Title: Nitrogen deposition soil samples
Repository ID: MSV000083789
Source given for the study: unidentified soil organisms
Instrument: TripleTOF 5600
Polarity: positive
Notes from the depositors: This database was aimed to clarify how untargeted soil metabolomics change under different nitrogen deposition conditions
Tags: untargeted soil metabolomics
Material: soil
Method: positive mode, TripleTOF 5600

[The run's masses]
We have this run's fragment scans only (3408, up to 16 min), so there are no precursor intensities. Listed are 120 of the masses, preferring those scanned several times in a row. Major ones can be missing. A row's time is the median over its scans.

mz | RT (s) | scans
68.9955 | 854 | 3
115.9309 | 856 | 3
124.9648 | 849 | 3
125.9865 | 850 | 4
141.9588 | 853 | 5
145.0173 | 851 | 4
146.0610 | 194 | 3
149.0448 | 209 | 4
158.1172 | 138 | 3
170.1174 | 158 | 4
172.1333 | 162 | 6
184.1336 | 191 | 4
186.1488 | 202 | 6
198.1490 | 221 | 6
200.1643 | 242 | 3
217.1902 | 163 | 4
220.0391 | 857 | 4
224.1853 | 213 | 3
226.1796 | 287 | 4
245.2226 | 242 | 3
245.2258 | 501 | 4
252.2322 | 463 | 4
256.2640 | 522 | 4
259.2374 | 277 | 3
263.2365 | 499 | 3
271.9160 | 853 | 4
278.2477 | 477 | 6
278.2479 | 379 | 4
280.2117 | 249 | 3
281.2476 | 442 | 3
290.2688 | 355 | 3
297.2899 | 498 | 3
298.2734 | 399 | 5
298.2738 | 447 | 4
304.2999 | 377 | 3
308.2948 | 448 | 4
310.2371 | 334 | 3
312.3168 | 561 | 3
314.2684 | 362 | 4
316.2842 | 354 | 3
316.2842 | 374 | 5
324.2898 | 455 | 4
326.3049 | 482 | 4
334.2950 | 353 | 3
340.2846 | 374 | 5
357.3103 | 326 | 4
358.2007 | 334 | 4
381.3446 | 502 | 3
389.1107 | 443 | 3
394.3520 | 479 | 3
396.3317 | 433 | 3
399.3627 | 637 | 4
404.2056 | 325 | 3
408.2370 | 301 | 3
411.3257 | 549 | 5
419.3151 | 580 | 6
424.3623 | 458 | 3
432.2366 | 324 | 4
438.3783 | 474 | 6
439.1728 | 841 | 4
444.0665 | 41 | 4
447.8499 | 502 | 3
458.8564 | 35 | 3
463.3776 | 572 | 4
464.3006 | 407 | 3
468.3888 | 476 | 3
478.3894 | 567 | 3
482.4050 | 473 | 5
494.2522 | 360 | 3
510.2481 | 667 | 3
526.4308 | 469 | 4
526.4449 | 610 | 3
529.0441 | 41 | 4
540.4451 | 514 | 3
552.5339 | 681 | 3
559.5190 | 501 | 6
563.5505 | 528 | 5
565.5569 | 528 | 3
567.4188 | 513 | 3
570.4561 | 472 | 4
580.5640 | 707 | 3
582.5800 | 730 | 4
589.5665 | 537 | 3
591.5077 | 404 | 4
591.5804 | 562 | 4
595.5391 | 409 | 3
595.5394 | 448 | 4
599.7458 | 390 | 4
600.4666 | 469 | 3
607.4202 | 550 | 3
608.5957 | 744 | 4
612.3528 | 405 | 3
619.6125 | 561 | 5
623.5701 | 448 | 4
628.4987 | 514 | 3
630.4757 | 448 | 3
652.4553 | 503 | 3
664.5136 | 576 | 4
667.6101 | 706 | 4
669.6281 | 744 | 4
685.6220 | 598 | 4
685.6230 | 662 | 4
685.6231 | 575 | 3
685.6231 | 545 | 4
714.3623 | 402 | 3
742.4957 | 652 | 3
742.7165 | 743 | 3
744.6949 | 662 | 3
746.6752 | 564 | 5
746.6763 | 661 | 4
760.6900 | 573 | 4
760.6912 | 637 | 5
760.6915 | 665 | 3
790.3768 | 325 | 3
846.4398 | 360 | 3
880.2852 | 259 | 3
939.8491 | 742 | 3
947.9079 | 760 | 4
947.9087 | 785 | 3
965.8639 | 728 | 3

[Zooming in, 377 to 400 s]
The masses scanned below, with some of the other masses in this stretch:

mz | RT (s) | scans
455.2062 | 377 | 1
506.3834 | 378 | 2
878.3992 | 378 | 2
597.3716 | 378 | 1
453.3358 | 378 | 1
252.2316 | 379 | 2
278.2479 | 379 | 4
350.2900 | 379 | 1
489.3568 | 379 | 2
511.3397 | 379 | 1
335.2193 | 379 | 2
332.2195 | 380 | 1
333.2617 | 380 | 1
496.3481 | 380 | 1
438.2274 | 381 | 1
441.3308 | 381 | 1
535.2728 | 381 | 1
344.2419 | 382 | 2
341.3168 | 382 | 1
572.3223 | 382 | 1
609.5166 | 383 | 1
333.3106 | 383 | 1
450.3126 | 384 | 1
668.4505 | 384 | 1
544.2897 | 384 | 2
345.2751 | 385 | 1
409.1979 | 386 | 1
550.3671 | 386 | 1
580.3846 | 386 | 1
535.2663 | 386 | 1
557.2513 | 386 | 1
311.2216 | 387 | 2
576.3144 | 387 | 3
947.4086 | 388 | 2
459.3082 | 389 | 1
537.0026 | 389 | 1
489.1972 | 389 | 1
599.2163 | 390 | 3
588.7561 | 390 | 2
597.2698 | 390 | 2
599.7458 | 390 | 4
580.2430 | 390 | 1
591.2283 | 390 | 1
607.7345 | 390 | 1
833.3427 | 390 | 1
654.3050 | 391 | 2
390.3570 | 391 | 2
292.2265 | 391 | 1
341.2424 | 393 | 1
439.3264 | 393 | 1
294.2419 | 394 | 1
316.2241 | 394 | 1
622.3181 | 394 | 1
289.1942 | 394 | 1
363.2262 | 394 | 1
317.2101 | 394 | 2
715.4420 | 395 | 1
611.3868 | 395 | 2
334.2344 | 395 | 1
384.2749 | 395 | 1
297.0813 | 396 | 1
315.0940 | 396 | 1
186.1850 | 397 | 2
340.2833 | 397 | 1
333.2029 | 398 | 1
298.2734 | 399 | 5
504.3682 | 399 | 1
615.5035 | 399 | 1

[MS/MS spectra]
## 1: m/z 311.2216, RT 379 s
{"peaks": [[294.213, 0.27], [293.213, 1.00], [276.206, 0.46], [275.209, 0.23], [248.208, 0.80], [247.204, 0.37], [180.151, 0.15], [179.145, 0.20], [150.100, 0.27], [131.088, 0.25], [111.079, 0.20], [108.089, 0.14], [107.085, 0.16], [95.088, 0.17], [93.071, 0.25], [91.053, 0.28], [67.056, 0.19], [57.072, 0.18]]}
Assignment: Ion formula probably C18H31O4+. This scan alone may not settle the call. Some main peaks are unassigned, so the spectrum may be mixed.

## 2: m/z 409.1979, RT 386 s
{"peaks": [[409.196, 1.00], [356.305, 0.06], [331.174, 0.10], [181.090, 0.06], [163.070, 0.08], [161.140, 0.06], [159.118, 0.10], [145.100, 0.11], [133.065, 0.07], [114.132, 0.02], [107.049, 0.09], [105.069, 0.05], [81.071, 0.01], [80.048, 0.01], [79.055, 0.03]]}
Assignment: Composition C23H30NaO5+; not identified further. Another ion of the same compound would help confirm this.

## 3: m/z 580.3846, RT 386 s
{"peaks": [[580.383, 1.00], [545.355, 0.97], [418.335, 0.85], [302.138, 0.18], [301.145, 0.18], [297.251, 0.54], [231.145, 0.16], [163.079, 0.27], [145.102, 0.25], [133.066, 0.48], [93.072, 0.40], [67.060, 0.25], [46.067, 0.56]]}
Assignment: Losses from the precursor: C6H10O5 to 418.335. Fragments with one fitting formula: 145.102 C11H13+.

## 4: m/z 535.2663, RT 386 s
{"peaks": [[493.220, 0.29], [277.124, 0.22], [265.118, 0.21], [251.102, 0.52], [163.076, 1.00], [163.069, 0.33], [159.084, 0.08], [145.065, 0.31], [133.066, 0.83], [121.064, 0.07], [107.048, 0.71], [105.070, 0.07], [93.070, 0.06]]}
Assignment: Losses from the precursor: C3H6 to 493.220. Fragments with one fitting formula: 105.070 C8H9+, 93.070 C7H9+.

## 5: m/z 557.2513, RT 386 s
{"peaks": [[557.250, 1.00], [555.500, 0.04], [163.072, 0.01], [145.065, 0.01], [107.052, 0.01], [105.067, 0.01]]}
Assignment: Ion formula probably C32H38NaO7+. Another ion of the same compound would help confirm this.

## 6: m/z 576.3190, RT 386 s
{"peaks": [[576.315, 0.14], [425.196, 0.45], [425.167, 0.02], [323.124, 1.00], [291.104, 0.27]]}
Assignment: Ion formula probably C31H46NO9+.

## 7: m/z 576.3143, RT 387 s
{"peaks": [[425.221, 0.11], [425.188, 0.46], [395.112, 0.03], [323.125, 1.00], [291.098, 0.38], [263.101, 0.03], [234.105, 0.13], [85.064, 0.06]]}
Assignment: Ion formula probably C31H46NO9+. Some main peaks are unassigned, so the spectrum may be mixed.

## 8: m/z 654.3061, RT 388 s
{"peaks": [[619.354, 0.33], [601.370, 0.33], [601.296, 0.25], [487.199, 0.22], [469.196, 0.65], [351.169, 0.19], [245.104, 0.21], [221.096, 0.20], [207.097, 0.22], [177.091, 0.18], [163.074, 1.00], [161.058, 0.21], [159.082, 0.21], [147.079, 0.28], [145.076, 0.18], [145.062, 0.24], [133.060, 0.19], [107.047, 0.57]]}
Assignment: Ion formula probably C39H44NO8+. This scan alone may not settle the call.

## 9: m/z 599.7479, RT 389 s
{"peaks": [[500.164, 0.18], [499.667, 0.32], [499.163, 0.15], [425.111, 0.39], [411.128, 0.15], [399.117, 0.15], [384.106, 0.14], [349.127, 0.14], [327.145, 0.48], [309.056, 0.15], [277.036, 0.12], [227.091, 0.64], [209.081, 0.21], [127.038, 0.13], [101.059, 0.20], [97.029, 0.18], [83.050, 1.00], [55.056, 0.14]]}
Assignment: Fragments with one fitting formula: 97.029 C5H5O2+, 83.050 C5H7O+.

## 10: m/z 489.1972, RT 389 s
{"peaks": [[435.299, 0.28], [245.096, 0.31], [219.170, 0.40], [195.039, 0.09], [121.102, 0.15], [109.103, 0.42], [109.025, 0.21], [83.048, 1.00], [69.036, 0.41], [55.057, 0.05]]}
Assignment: Ion formula probably C22H33O12+. This scan alone may not settle the call.

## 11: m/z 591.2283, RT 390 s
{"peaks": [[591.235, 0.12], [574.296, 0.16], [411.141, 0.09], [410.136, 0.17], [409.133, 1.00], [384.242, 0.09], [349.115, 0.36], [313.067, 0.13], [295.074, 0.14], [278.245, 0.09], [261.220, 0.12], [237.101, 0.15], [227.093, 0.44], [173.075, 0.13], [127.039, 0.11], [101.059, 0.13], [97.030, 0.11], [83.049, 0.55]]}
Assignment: Peaks explained: 409.133 C16H25O12+, 227.093 C11H15O5+, 83.049 C5H7O+. Ion formula probably C26H39O15+.

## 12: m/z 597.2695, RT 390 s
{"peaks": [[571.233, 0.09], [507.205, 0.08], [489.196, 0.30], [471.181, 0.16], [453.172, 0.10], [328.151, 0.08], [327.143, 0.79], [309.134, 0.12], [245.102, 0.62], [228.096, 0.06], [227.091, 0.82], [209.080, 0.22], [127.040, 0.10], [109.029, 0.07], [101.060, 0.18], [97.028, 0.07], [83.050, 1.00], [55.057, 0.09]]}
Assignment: Formula candidates: C28H46NaO10S+ 0.13. Fragments with one fitting formula: 127.040 C6H7O3+, 101.060 C5H9O2+, 83.050 C5H7O+.

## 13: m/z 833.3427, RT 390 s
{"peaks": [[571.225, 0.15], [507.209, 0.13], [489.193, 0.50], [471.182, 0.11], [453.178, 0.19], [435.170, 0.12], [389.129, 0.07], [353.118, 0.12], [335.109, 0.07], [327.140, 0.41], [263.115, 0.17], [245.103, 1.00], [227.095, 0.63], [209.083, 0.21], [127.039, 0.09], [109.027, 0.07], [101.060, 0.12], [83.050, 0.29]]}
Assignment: Assigned product ions: 453.178 C22H29O10+, 327.140 C23H19O2+, 245.103 C11H17O6+, 83.050 C5H7O+. Ion formula probably C38H57O20+.

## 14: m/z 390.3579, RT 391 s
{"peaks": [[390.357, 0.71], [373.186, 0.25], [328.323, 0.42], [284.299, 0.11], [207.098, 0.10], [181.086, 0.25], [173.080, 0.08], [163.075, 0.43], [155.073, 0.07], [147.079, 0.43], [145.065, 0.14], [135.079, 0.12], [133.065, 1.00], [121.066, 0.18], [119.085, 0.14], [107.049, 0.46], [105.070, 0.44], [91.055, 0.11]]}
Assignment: Assigned product ions: 328.323 C20H42NO2+, 119.085 C9H11+, 107.049 C7H7O+, 105.070 C8H9+, 91.055 C7H7+. Ion formula probably C22H48NO4+.

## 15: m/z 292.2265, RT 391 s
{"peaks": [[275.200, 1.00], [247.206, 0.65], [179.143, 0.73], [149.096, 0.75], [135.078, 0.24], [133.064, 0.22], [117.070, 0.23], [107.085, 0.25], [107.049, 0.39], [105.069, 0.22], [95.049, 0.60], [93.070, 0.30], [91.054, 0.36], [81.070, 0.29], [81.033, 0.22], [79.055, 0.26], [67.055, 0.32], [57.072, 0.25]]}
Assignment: Fragment formulas: 275.200 C18H27O2+, 149.096 C10H13O+. Ion formula probably C18H30NO2+.

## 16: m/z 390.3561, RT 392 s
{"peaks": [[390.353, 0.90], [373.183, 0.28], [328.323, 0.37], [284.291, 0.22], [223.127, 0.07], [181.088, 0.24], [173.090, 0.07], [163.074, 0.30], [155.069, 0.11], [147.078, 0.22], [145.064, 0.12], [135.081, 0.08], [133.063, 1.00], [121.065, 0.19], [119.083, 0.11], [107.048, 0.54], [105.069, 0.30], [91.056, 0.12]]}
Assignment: Fragments with one fitting formula: 135.081 C9H11O+, 105.069 C8H9+.

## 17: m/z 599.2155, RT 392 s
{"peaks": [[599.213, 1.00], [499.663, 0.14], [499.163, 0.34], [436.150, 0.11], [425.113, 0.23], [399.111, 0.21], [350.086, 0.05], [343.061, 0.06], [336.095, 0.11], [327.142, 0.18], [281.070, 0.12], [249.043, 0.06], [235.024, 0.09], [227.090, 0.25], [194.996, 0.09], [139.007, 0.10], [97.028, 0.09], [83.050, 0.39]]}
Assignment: Fragments with one fitting formula: 83.050 C5H7O+.

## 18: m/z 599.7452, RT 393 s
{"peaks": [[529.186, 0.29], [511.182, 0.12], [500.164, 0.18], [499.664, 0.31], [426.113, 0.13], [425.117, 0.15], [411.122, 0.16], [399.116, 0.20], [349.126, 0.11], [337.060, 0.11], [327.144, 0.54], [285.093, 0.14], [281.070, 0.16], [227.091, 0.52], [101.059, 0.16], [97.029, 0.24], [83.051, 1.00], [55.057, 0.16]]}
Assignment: Fragments with one fitting formula: 97.029 C5H5O2+.

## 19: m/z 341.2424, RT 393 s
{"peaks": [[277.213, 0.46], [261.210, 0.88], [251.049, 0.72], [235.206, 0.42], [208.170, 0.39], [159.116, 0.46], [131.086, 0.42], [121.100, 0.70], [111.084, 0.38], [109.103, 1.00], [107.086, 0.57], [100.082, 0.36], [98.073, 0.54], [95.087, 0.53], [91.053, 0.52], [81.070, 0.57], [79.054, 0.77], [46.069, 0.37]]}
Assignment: Ion formula probably C18H33N2O4+. This scan alone may not settle the call.

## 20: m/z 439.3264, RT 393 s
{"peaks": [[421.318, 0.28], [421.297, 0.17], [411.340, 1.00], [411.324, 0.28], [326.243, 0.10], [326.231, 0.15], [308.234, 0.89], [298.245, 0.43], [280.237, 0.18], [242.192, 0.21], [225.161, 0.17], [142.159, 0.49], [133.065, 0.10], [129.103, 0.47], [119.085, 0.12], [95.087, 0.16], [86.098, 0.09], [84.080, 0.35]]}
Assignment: Losses from the precursor: H2O to 421.318. Fragments with one fitting formula: 142.159 C9H20N+, 84.080 C5H10N+. Possible markers: 84.080 (lysine or pipecolate immonium).

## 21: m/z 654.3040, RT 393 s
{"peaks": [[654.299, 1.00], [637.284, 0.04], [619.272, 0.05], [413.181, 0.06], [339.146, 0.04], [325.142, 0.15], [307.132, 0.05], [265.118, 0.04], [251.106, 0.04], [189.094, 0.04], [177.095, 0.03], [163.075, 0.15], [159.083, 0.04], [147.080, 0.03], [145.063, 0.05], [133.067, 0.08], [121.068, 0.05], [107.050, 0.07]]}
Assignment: Fragments with one fitting formula: 107.050 C7H7O+.

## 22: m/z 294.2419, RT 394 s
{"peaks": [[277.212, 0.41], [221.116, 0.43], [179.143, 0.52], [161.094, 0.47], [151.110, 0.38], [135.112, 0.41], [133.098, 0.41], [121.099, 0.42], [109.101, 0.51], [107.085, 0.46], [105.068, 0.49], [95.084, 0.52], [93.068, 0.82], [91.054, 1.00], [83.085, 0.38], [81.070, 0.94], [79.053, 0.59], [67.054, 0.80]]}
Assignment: Composition C18H32NO2+; not identified further. This scan alone may not settle the call.

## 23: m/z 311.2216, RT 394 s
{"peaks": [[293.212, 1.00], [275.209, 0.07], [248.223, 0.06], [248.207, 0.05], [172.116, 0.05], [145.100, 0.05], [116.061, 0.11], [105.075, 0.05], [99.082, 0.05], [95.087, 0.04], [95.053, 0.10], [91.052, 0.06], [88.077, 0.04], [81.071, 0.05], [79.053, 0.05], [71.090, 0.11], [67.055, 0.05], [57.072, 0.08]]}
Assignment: Assigned product ions: 293.212 C18H29O3+, 81.071 C6H9+, 79.053 C6H7+, 67.055 C5H7+. Ion C18H31O4+, likely [M+H]+ of C18H30O4; structure open.

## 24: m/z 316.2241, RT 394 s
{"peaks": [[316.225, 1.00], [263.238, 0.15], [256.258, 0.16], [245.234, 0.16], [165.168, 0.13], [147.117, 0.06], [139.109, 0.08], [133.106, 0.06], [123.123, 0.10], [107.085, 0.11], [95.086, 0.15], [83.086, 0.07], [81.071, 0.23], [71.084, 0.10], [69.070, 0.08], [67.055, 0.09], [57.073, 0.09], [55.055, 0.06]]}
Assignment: Ion formula probably C18H31NNaO2+. Another ion of the same compound would help confirm this.

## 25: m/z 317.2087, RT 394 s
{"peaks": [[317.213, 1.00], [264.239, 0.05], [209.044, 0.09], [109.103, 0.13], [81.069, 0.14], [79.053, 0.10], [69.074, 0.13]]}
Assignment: Ion formula probably C20H29O3+. This scan alone may not settle the call.

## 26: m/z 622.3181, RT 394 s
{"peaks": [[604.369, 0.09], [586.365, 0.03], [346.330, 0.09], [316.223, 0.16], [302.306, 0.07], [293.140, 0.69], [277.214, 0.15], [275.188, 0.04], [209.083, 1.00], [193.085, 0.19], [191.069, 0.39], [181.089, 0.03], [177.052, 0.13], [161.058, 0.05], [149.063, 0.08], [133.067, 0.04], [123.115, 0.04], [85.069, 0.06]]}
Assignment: Assigned ions: 293.140 C16H21O5+, 193.085 C11H13O3+, 191.069 C11H11O3+. Composition C32H48NO11+; not identified further.

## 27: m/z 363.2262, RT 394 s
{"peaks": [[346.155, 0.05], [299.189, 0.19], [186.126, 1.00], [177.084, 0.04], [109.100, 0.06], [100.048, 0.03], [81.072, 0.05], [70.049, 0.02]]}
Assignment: Ion formula probably C18H32N2NaO4+. Another ion of the same compound would help confirm this.

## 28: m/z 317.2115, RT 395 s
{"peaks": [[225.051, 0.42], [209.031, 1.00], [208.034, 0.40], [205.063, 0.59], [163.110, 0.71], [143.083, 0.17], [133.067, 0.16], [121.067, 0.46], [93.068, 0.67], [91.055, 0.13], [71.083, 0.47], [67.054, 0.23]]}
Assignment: Fragments with one fitting formula: 91.055 C7H7+, 67.054 C5H7+.

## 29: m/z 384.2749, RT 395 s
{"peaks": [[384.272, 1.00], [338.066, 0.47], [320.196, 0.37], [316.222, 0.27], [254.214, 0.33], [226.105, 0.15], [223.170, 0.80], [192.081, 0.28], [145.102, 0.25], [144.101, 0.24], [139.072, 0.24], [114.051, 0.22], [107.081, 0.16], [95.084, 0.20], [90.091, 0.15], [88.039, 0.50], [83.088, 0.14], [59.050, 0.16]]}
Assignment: Fragments with one fitting formula: 145.102 C11H13+, 107.081 C3H11N2O2+, 90.091 C4H12NO+, 88.039 C3H6NO2+, 59.050 C3H7O+.

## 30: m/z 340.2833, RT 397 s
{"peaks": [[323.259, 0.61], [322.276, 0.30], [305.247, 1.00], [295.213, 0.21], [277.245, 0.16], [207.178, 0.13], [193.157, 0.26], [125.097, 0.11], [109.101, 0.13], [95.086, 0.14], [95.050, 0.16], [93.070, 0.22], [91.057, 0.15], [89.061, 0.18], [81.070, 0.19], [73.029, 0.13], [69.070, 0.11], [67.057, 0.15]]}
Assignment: Composition C20H38NO3+; not identified further.

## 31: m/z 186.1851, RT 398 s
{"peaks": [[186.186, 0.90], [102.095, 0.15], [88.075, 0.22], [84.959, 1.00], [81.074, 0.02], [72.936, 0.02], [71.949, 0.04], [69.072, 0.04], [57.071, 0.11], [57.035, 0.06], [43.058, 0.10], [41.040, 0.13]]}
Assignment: Ion formula probably C11H24NO+. This spectrum alone may not be enough to confirm it. Some main peaks are unassigned, so the spectrum may be mixed.

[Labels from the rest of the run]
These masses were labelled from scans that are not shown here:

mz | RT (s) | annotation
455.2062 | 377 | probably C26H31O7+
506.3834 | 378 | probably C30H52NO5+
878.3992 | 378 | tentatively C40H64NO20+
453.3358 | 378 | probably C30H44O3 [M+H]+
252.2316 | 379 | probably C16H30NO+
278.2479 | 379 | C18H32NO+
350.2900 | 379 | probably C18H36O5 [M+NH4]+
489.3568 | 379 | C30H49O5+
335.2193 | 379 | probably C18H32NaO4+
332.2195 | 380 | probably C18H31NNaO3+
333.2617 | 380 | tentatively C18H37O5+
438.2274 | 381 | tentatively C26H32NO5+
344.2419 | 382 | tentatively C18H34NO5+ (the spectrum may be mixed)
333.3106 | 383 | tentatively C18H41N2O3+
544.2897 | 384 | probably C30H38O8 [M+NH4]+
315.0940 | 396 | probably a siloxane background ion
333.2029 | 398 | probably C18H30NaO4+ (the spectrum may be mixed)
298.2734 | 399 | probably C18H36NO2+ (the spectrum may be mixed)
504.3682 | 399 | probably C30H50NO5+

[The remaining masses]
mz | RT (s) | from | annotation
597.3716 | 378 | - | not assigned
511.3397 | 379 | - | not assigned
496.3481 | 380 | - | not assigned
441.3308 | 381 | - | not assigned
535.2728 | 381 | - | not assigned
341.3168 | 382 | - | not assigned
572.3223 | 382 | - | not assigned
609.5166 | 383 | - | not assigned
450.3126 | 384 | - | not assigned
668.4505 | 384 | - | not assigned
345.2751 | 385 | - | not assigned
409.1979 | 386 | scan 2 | probably C23H30NaO5+
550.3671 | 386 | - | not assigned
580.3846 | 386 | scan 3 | not assigned
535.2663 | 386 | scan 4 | not assigned
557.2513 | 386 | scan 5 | tentatively C32H38NaO7+
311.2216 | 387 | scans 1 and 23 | probably C18H30O4 [M+H]+
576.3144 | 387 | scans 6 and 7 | tentatively C31H46NO9+
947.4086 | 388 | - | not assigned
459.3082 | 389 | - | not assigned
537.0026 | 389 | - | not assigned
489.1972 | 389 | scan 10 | tentatively C22H33O12+
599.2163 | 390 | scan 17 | not assigned
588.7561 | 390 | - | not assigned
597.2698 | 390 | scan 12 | not assigned
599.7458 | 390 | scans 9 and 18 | not assigned
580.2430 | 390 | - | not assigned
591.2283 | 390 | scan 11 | tentatively C26H39O15+
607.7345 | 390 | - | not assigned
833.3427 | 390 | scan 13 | tentatively C38H57O20+
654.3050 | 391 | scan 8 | tentatively C39H44NO8+
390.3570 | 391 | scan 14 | tentatively C22H48NO4+
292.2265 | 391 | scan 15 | tentatively C18H30NO2+
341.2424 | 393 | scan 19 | tentatively C18H33N2O4+
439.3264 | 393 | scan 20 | not assigned
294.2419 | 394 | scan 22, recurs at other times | probably C18H32NO2+ (perhaps background, or a peak's tail)
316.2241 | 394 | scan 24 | tentatively C18H31NNaO2+
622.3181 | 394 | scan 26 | C32H48NO11+
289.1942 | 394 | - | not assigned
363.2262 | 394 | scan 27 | tentatively C18H32N2NaO4+
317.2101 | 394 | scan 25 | tentatively C20H29O3+
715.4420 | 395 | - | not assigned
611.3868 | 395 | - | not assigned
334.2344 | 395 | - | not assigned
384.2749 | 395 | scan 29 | not assigned
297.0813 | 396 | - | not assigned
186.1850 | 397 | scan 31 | tentatively C11H24NO+ (the spectrum may be mixed)
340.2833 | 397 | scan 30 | C20H38NO3+
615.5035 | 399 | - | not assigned